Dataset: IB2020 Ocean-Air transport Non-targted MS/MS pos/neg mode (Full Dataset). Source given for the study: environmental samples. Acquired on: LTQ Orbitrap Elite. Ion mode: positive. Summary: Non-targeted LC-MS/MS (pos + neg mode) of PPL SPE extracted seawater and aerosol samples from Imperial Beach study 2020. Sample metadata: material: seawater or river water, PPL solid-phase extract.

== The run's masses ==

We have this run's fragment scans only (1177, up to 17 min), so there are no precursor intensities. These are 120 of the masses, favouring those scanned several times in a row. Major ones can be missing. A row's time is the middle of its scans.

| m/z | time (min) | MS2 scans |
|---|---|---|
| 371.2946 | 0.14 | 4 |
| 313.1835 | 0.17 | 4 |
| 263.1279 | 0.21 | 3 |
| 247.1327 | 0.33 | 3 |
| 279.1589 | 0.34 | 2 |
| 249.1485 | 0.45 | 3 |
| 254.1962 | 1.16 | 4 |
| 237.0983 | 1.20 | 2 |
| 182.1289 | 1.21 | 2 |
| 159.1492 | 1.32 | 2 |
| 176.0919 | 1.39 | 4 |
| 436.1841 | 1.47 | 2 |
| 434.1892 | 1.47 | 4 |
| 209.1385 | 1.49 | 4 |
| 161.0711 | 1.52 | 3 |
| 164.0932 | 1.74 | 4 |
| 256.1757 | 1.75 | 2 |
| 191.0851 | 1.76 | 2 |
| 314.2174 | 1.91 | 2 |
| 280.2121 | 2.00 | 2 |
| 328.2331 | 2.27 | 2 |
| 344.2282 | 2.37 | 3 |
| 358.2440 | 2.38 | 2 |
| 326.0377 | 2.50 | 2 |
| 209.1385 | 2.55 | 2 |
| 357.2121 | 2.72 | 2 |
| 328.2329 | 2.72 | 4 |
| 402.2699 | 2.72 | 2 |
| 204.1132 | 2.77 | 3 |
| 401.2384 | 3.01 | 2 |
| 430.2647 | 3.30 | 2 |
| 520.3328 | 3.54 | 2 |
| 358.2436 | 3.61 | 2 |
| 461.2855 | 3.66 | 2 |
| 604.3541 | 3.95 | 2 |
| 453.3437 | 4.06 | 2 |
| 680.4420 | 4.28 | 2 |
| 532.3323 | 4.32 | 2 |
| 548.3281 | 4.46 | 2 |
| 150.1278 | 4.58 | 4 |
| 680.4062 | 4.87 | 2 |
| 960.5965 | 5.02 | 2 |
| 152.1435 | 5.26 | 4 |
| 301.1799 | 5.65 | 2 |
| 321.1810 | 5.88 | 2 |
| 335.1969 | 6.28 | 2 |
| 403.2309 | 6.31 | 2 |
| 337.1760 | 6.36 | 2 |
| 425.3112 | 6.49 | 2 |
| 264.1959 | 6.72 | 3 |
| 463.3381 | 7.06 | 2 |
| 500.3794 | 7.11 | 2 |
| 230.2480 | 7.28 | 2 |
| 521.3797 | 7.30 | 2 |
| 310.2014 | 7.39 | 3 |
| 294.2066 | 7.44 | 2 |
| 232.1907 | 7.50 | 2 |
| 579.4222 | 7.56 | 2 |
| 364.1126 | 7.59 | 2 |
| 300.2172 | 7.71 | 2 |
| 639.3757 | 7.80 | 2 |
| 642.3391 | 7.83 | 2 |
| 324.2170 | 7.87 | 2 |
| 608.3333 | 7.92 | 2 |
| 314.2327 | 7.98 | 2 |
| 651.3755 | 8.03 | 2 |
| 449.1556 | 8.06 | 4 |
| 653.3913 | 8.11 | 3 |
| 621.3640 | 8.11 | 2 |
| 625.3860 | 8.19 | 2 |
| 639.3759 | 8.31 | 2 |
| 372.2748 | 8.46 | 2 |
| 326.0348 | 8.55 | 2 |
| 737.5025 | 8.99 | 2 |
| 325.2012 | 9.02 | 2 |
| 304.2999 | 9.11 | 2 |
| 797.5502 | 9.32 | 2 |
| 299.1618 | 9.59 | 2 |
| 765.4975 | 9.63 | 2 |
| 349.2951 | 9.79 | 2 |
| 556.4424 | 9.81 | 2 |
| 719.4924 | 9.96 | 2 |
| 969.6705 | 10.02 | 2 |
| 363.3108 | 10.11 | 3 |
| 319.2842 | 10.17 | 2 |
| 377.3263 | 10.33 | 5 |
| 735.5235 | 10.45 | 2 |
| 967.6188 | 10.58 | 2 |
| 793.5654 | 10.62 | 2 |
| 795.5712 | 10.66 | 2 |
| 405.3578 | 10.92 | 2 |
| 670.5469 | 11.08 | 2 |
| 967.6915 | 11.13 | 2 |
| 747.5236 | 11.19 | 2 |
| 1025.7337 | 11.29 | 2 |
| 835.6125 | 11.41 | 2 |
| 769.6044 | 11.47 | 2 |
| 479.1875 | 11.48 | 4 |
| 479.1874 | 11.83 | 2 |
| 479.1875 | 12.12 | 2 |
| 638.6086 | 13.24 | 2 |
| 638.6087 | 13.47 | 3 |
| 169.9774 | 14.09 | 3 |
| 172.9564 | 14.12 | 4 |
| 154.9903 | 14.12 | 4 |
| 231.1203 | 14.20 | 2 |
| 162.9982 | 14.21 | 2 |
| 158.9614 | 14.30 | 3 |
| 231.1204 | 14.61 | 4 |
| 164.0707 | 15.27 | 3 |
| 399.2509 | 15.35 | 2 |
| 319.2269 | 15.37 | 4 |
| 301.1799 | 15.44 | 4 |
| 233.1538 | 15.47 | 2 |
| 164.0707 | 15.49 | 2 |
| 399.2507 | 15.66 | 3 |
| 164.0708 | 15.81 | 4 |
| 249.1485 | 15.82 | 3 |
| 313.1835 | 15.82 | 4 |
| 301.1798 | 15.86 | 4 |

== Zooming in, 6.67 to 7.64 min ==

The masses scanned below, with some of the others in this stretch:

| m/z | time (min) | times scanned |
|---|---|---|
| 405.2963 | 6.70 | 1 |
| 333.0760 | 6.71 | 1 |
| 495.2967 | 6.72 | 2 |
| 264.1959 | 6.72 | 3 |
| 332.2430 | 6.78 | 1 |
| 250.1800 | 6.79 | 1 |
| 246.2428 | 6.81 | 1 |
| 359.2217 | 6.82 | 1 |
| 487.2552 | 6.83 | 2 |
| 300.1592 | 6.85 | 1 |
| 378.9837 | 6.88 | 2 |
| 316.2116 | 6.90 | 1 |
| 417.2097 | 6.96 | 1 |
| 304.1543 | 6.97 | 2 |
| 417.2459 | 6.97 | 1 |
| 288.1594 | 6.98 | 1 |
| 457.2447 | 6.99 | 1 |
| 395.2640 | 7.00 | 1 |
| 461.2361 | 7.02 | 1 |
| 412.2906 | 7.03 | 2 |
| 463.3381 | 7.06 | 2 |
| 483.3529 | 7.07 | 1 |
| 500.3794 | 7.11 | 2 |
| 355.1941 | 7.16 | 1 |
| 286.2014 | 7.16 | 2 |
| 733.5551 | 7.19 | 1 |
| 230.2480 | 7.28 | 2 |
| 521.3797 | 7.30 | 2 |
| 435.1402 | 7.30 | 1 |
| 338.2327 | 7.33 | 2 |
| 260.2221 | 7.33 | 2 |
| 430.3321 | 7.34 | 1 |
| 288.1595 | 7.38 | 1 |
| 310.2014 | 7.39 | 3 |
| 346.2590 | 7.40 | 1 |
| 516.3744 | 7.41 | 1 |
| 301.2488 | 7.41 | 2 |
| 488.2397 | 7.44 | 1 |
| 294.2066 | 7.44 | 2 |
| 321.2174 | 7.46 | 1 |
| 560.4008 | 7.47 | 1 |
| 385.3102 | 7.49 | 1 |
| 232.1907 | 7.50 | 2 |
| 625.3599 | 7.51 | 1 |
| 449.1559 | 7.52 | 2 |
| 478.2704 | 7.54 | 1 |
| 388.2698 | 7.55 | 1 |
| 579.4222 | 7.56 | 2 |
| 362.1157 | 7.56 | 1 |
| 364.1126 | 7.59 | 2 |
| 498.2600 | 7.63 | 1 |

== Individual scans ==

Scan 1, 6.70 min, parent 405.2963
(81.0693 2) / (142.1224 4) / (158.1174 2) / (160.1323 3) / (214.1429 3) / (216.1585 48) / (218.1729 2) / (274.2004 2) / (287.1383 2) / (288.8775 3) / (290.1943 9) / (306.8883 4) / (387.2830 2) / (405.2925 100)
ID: Tentative composition C20H41N2O6+.
Annotated peaks: m/z 81.0693 C6H9+ | m/z 142.1224 C8H16NO+ | m/z 160.1323 C8H18NO2+ | m/z 214.1429 C11H20NO3+ | m/z 216.1585 C11H22NO3+ | m/z 274.2004 C14H28NO4+ | m/z 290.1943 C14H28NO5+ | m/z 387.2830 C20H39N2O5+ (loss of H2O) | m/z 405.2925 C20H41N2O6+ (precursor)

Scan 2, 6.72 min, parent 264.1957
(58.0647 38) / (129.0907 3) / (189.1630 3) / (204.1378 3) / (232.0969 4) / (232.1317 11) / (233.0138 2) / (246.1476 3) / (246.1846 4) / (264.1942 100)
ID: The ion is C16H26NO2+.
Annotated peaks: m/z 58.0647 C3H8N+ | m/z 129.0907 C7H13O2+ | m/z 189.1630 C14H21+ (loss of C2H5NO2) | m/z 204.1378 C13H18NO+ (loss of C3H8O) | m/z 246.1846 C16H24NO+ (loss of H2O) | m/z 264.1942 C16H26NO2+ (precursor)

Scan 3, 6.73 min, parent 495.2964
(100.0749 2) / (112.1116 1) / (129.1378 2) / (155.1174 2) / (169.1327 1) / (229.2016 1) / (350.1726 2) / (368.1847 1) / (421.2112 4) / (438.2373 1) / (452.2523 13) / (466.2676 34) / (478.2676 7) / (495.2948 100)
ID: C28H39N4O4+; most likely C28H38N4O4 as [M+H]+. No structure assigned. Likely class: Macrolactams.
Annotated peaks: m/z 100.0749 C5H10NO+ | m/z 129.1378 C7H17N2+ | m/z 155.1174 C8H15N2O+ | m/z 229.2016 C11H25N4O+ | m/z 350.1726 C22H24NO3+ | m/z 421.2112 C25H29N2O4+ (loss of C3H10N2) | m/z 452.2523 C26H34N3O4+ (loss of C2H5N) | m/z 466.2676 C27H36N3O4+ (loss of CH3N) | m/z 478.2676 C28H36N3O4+ (loss of NH3) | m/z 495.2948 C28H39N4O4+ (precursor)
Possible structures for C28H38N4O4 [M+H]+ (probability): O=C1CC2NCCCNCCCCN(CCCN1)C(=O)CCc1ccc(O)c(c1)Oc1ccc2cc1 (in silico), p=0.17 | none of these, p=0.83

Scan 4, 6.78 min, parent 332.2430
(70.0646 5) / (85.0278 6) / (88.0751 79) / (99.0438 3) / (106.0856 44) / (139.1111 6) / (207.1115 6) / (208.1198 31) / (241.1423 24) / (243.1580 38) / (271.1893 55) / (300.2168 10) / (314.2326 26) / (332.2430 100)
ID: C17H34NO5+; most likely C17H33NO5 as [M+H]+. No structure assigned.
Annotated peaks: m/z 70.0646 C4H8N+ | m/z 85.0278 C4H5O2+ | m/z 88.0751 C4H10NO+ | m/z 106.0856 C4H12NO2+ | m/z 139.1111 C9H15O+ | m/z 243.1580 C13H23O4+ (loss of C4H11NO) | m/z 271.1893 C15H27O4+ (loss of C2H7NO) | m/z 332.2430 C17H34NO5+ (precursor)
Possible structures for C17H33NO5 [M+H]+ (probability): O=C(O)CCCCCCCCCCCC(=O)OCCNCCO (in silico), p=0.21 | none of these, p=0.79

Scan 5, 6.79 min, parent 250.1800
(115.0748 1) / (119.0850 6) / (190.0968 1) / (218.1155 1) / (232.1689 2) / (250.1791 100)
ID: C15H24NO2+; most likely C15H23NO2 as [M+H]+. No structure assigned.
Annotated peaks: m/z 115.0748 C6H11O2+ | m/z 119.0850 C9H11+ | m/z 232.1689 C15H22NO+ (loss of H2O) | m/z 250.1791 C15H24NO2+ (precursor)

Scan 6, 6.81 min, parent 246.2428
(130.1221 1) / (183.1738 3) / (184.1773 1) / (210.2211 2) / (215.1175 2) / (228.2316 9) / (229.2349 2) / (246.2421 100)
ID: The ion is C14H32NO2+.
Annotated peaks: m/z 130.1221 C7H16NO+ | m/z 183.1738 C12H23O+ | m/z 210.2211 C14H28N+ (loss of 2 H2O) | m/z 228.2316 C14H30NO+ (loss of H2O) | m/z 246.2421 C14H32NO2+ (precursor)

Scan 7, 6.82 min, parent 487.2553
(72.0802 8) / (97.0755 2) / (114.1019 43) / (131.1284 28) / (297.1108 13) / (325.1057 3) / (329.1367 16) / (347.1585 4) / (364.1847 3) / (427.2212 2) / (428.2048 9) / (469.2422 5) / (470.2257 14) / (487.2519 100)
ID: Tentative composition C25H35N4O6+.
Annotated peaks: m/z 72.0802 C4H10N+ | m/z 97.0755 C5H9N2+ | m/z 114.1019 C5H12N3+ | m/z 131.1284 C5H15N4+ | m/z 297.1108 C18H17O4+ | m/z 325.1057 C19H17O5+ | m/z 329.1367 C19H21O5+ | m/z 347.1585 C18H23N2O5+ | m/z 364.1847 C18H26N3O5+ | m/z 427.2212 C24H31N2O5+ (loss of CH4N2O) | m/z 428.2048 C24H30NO6+ (loss of CH5N3) | m/z 469.2422 C25H33N4O5+ (loss of H2O) | m/z 470.2257 C25H32N3O6+ (loss of NH3) | m/z 487.2519 C25H35N4O6+ (precursor)

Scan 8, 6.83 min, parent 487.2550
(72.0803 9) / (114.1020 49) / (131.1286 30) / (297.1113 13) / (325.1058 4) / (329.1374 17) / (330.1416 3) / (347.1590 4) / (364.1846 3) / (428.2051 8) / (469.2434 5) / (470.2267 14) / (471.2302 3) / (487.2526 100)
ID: C25H35N4O6+; most likely C25H34N4O6 as [M+H]+. No structure assigned.
Annotated peaks: m/z 72.0803 C4H10N+ | m/z 114.1020 C5H12N3+ | m/z 131.1286 C5H15N4+ | m/z 297.1113 C18H17O4+ | m/z 325.1058 C19H17O5+ | m/z 329.1374 C19H21O5+ | m/z 347.1590 C18H23N2O5+ | m/z 364.1846 C18H26N3O5+ | m/z 428.2051 C24H30NO6+ (loss of CH5N3) | m/z 469.2434 C25H33N4O5+ (loss of H2O) | m/z 470.2267 C25H32N3O6+ (loss of NH3) | m/z 487.2526 C25H35N4O6+ (precursor)

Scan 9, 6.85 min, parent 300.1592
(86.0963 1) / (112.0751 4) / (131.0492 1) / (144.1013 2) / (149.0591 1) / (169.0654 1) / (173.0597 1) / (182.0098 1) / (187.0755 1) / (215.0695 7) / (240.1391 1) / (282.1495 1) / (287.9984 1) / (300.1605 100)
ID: Ranked ion formulas (unconfirmed): C18H22NO3+, score 0.88. If right, neutral C18H21NO3, [M+H]+. If C18H22NO3+: fragment formulas: 215.0695 C13H11O3+, 187.0755 C12H11O2+, 173.0597 C11H9O2+, 149.0591 C9H9O2+, 144.1013 C7H14NO2+, 131.0492 C9H7O+, 112.0751 C6H10NO+, 86.0963 C5H12N+.

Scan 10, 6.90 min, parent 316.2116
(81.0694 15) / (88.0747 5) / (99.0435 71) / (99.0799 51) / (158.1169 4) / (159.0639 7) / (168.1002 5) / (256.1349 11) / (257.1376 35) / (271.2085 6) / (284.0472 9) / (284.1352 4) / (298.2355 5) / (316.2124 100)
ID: The ion is C16H30NO5+.
Annotated peaks: m/z 81.0694 C6H9+ | m/z 88.0747 C4H10NO+ | m/z 99.0435 C5H7O2+ | m/z 99.0799 C6H11O+ | m/z 158.1169 C8H16NO2+ | m/z 159.0639 C7H11O4+ | m/z 168.1002 C9H14NO2+ | m/z 257.1376 C13H21O5+ (loss of C3H9N) | m/z 316.2124 C16H30NO5+ (precursor)

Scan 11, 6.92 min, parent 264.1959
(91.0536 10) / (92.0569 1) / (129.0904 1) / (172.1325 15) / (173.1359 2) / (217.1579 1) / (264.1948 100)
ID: C16H26NO2+; most likely C16H26NO2 as [M]+. No structure assigned.
Annotated peaks: m/z 91.0536 C7H7+ | m/z 129.0904 C7H13O2+ | m/z 172.1325 C9H18NO2+ (loss of C7H8) | m/z 217.1579 C15H21O+ (loss of CH5NO) | m/z 264.1948 C16H26NO2+ (precursor)
Possible structures (probability): COC(=O)CCCCC[N+](C)(C)Cc1ccccc1 as [M]+ (in silico), p=0.21 | methyl 6-[benzyl(ethyl)amino]hexanoate, CCN(CCCCCC(=O)OC)Cc1ccccc1 as [M+H]+, p=0.09 | none of these, p=0.70

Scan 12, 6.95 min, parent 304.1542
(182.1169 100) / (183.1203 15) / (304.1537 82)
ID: [M+H]+ of C17H21NO4: Cocaine, COC(=O)C1C(OC(=O)c2ccccc2)CC2CCC1N2C, or an isomer much like it.
Annotated peaks: m/z 182.1169 C10H16NO2+ | m/z 304.1537 C17H22NO4+ (precursor)
Possible structures for C17H21NO4 [M+H]+ (probability): Cocaine, COC(=O)C1C(OC(=O)c2ccccc2)CC2CCC1N2C, p=0.40 | COC(=O)C1(OC(=O)c2ccccc2)CC2CCC(C1)N2C, p=0.04 | none of these, p=0.56

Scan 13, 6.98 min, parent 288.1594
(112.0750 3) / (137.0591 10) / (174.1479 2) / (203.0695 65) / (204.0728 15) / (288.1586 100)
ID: The ion is C17H22NO3+.
Annotated peaks: m/z 112.0750 C6H10NO+ | m/z 137.0591 C8H9O2+ | m/z 203.0695 C12H11O3+ (loss of C5H11N) | m/z 288.1586 C17H22NO3+ (precursor)

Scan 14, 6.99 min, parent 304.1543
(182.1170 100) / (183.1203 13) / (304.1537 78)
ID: Level 2: Cocaine | C17H21NO4 | [M+H]+ | COC(=O)C1C(OC(=O)c2ccccc2)CC2CCC1N2C.
Annotated peaks: m/z 182.1170 C10H16NO2+ from *C1CC2CCC(C1C(=O)OC)N2C | m/z 304.1537 C17H22NO4+ (precursor)

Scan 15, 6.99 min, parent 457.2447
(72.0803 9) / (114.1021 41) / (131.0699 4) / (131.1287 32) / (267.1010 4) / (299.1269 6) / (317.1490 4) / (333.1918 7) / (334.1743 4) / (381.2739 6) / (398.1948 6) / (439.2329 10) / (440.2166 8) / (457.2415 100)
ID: C24H33N4O5+; most likely C24H32N4O5 as [M+H]+. No structure assigned.
Annotated peaks: m/z 72.0803 C4H10N+ | m/z 114.1021 C5H12N3+ | m/z 131.0699 C6H11O3+ | m/z 131.1287 C5H15N4+ | m/z 267.1010 C17H15O3+ | m/z 299.1269 C18H19O4+ | m/z 317.1490 C17H21N2O4+ | m/z 334.1743 C17H24N3O4+ | m/z 398.1948 C23H28NO5+ (loss of CH5N3) | m/z 439.2329 C24H31N4O4+ (loss of H2O) | m/z 440.2166 C24H30N3O5+ (loss of NH3) | m/z 457.2415 C24H33N4O5+ (precursor)

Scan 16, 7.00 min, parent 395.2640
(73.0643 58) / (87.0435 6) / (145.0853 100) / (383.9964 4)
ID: Tentative composition C19H39O8+.
Annotated peaks: m/z 73.0643 C4H9O+ | m/z 87.0435 C4H7O2+ | m/z 145.0853 C7H13O3+

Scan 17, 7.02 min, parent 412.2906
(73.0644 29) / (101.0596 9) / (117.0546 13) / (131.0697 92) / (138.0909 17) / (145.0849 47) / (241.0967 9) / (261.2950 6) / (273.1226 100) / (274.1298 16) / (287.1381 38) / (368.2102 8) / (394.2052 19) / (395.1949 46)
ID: Tentative composition C19H42NO8+. This scan alone may not settle the call.

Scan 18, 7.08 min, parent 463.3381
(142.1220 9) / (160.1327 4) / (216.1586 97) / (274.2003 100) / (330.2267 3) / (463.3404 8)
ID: Ranked ion formulas (unconfirmed): C23H47N2O7+, score 0.79. If C23H47N2O7+: peaks explained: 274.2003 C14H28NO4+, 216.1586 C11H22NO3+, 142.1220 C8H16NO+.

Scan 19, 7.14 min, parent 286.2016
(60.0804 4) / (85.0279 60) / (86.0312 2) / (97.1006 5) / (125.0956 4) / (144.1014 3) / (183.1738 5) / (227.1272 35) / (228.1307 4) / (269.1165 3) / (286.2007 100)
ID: The ion is C15H28NO4+.
Annotated peaks: m/z 60.0804 C3H10N+ | m/z 85.0279 C4H5O2+ | m/z 97.1006 C7H13+ | m/z 125.0956 C8H13O+ | m/z 144.1014 C7H14NO2+ | m/z 183.1738 C12H23O+ | m/z 227.1272 C12H19O4+ (loss of C3H9N) | m/z 286.2007 C15H28NO4+ (precursor)

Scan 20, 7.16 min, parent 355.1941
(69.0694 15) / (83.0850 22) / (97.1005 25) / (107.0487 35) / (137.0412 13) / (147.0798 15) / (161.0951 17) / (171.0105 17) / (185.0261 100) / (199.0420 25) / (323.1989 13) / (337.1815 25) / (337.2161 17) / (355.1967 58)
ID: Neutral losses: H2O to 337.1815. Ranked ion formulas (unconfirmed): C19H31O4S+, score 0.89. If C19H31O4S+: peaks explained: 337.1815 C19H29O3S+, 199.0420 C9H11O3S+, 185.0261 C8H9O3S+, 171.0105 C7H7O3S+, 161.0951 C11H13O+, 147.0798 C10H11O+, 137.0412 C8H9S+, 107.0487 C7H7O+, 97.1005 C7H13+, 83.0850 C6H11+, 69.0694 C5H9+.

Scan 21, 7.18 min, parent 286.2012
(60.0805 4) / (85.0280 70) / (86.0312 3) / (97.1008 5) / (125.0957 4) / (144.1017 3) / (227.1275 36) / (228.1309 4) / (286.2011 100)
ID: The ion is C15H28NO4+. Likely class: Fatty Acyls.
Annotated peaks: m/z 60.0805 C3H10N+ | m/z 85.0280 C4H5O2+ | m/z 97.1008 C7H13+ | m/z 125.0957 C8H13O+ | m/z 144.1017 C7H14NO2+ | m/z 227.1275 C12H19O4+ (loss of C3H9N) | m/z 286.2011 C15H28NO4+ (precursor)

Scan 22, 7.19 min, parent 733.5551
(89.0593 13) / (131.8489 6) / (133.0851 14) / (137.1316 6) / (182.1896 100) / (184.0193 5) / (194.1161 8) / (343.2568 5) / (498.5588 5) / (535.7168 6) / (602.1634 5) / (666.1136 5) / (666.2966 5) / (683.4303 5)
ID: By mass alone: 137.1316 C10H17+, 133.0851 C6H13O3+, 89.0593 C4H9O2+.

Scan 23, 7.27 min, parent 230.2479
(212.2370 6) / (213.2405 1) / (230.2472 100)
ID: C14H32NO+; most likely C14H31NO as [M+H]+. No structure assigned.
Annotated peaks: m/z 212.2370 C14H30N+ (loss of H2O) | m/z 230.2472 C14H32NO+ (precursor)

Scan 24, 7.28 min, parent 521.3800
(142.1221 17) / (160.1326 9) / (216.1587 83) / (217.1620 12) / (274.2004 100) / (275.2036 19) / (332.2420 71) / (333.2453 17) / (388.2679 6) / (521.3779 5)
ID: By mass alone: 160.1326 C8H18NO2+, 142.1221 C8H16NO+. Ranked ion formulas (unconfirmed): C26H53N2O8+, score 0.49.

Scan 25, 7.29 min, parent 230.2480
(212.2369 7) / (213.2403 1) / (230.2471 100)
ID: C14H32NO+; most likely C14H31NO as [M+H]+. No structure assigned.
Annotated peaks: m/z 212.2369 C14H30N+ (loss of H2O) | m/z 230.2471 C14H32NO+ (precursor)

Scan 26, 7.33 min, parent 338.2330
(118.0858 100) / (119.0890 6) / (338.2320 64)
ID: C19H32NO4+; most likely C19H31NO4 as [M+H]+. No structure assigned. Likely class: Prenol lipids.
Annotated peaks: m/z 118.0858 C5H12NO2+ | m/z 338.2320 C19H32NO4+ (precursor)
Possible structures for C19H31NO4 [M+H]+ (probability): C=C1CCCC2(C)CC3OC(=O)C(CNC(C)(CO)CO)C3CC12, p=0.14 | C=C1CCCC2(C)CC3OC(=O)C(CN(CCO)CCO)C3CC12 (in silico), p=0.13 | none of these, p=0.73

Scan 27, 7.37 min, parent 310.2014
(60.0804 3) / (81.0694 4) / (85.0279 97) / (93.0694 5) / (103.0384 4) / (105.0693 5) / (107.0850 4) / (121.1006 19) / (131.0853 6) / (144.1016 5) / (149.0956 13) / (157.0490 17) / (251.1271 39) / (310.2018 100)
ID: CAR 10:3, C17H27NO4, [M+H]+; acylcarnitine by its class-specific fragments.
Annotated peaks: m/z 81.0694 C6H9+ | m/z 85.0279 C4H5O2+ | m/z 93.0694 C7H9+ | m/z 103.0384 C4H7O3+ | m/z 105.0693 C8H9+ | m/z 107.0850 C8H11+ | m/z 121.1006 C9H13+ | m/z 131.0853 C10H11+ | m/z 144.1016 C7H14NO2+ | m/z 149.0956 C10H13O+ | m/z 157.0490 C7H9O4+ | m/z 251.1271 C14H19O4+ (loss of C3H9N) | m/z 310.2018 C17H28NO4+ (precursor)

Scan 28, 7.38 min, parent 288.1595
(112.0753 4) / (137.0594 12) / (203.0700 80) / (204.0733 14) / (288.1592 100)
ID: The ion is C17H22NO3+.
Annotated peaks: m/z 112.0753 C6H10NO+ | m/z 137.0594 C8H9O2+ | m/z 203.0700 C12H11O3+ (loss of C5H11N) | m/z 288.1592 C17H22NO3+ (precursor)

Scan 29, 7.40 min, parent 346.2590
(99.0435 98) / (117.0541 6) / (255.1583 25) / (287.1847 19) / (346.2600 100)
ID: Neutral losses: C3H9N to 287.1847. Ranked ion formulas (unconfirmed): C18H36NO5+, score 0.74. If C18H36NO5+: fragment formulas: 287.1847 C15H27O5+, 117.0541 C5H9O3+, 99.0435 C5H7O2+.

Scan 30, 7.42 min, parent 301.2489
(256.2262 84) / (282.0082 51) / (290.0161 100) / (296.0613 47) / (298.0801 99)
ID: Tentative composition C16H33N2O3+.

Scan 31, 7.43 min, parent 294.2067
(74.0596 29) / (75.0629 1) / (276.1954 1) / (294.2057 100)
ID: C17H28NO3+; most likely C17H27NO3 as [M+H]+. No structure assigned. Likely class: Prenol lipids.
Annotated peaks: m/z 74.0596 C3H8NO+ | m/z 294.2057 C17H28NO3+ (precursor)
Possible structures for C17H27NO3 [M+H]+ (probability): C=C1CCCC2(C)CC3OC(=O)C(CNCCO)C3CC12 (in silico), p=0.16 | none of these, p=0.84

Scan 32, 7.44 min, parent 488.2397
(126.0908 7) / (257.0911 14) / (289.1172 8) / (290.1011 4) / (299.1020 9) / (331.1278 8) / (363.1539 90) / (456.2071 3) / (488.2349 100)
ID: By mass alone: 126.0908 C7H12NO+. Ranked ion formulas (unconfirmed): C25H34N3O7+, score 0.34.

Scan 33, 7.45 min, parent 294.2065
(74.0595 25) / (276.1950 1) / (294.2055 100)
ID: C17H28NO3+; most likely C17H27NO3 as [M+H]+. No structure assigned.
Annotated peaks: m/z 74.0595 C3H8NO+ | m/z 276.1950 C17H26NO2+ (loss of H2O) | m/z 294.2055 C17H28NO3+ (precursor)
Possible structures for C17H27NO3 [M+H]+ (probability): C=C1CCCC2(C)CC3OC(=O)C(CNCCO)C3CC12 (in silico), p=0.16 | none of these, p=0.84

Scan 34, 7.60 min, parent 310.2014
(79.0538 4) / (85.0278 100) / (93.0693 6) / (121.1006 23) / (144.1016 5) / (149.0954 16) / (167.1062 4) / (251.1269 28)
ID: [M+H]+ of CAR 10:3, C17H27NO4 (rule-based lipid annotation). Double-bond position and branching are not determined.
Annotated peaks: m/z 85.0278 C4H5O2+ | m/z 93.0693 C7H9+ | m/z 121.1006 C9H13+ | m/z 144.1016 C7H14NO2+ | m/z 149.0954 C10H13O+ | m/z 167.1062 C10H15O2+ | m/z 251.1269 C14H19O4+ (loss of C3H9N)

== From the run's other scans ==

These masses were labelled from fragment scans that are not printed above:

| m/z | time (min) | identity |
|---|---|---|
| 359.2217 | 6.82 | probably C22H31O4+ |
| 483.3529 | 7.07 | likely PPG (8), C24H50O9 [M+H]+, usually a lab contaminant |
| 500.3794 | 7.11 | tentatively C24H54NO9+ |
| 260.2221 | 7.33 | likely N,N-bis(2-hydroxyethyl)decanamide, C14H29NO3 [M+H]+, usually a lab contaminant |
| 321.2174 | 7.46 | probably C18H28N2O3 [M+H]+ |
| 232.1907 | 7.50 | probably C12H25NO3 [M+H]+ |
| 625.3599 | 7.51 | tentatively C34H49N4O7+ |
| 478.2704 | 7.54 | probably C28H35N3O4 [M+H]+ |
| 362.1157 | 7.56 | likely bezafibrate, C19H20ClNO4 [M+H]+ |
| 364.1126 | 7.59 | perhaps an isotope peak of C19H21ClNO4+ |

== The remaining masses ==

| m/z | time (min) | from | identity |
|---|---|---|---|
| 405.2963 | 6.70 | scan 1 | tentatively C20H41N2O6+ |
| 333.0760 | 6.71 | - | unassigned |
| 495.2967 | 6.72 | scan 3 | probably C28H38N4O4 [M+H]+ |
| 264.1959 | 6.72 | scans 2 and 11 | probably C16H26NO2 [M]+ |
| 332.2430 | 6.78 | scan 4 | probably C17H33NO5 [M+H]+ |
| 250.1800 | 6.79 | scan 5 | probably C15H23NO2 [M+H]+ |
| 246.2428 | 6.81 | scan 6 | C14H32NO2+ |
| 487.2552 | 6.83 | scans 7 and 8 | probably C25H34N4O6 [M+H]+ |
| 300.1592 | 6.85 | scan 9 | unassigned |
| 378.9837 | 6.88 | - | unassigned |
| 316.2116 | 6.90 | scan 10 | C16H30NO5+ |
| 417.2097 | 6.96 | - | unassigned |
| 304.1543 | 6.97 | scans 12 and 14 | Cocaine or an isomer, C17H21NO4 [M+H]+ |
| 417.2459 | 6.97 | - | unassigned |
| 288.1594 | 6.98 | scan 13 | C17H22NO3+ |
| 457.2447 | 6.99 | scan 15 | probably C24H32N4O5 [M+H]+ |
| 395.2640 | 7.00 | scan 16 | tentatively C19H39O8+ |
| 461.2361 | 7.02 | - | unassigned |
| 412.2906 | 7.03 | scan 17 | tentatively C19H42NO8+ |
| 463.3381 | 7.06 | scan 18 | unassigned |
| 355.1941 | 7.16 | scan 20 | unassigned |
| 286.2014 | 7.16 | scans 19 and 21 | C15H28NO4+ |
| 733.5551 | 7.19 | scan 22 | unassigned |
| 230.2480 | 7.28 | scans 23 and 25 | probably C14H31NO [M+H]+ |
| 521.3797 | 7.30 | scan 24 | unassigned |
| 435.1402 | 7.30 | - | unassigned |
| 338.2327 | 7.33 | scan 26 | probably C19H31NO4 [M+H]+ |
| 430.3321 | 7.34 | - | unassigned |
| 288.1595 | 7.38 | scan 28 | C17H22NO3+ |
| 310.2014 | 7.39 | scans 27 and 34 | CAR 10:3, C17H27NO4 [M+H]+ |
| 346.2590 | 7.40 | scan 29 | unassigned |
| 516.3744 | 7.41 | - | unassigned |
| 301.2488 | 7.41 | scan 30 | tentatively C16H33N2O3+ |
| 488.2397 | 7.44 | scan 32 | unassigned |
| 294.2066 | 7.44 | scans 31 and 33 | probably C17H27NO3 [M+H]+ |
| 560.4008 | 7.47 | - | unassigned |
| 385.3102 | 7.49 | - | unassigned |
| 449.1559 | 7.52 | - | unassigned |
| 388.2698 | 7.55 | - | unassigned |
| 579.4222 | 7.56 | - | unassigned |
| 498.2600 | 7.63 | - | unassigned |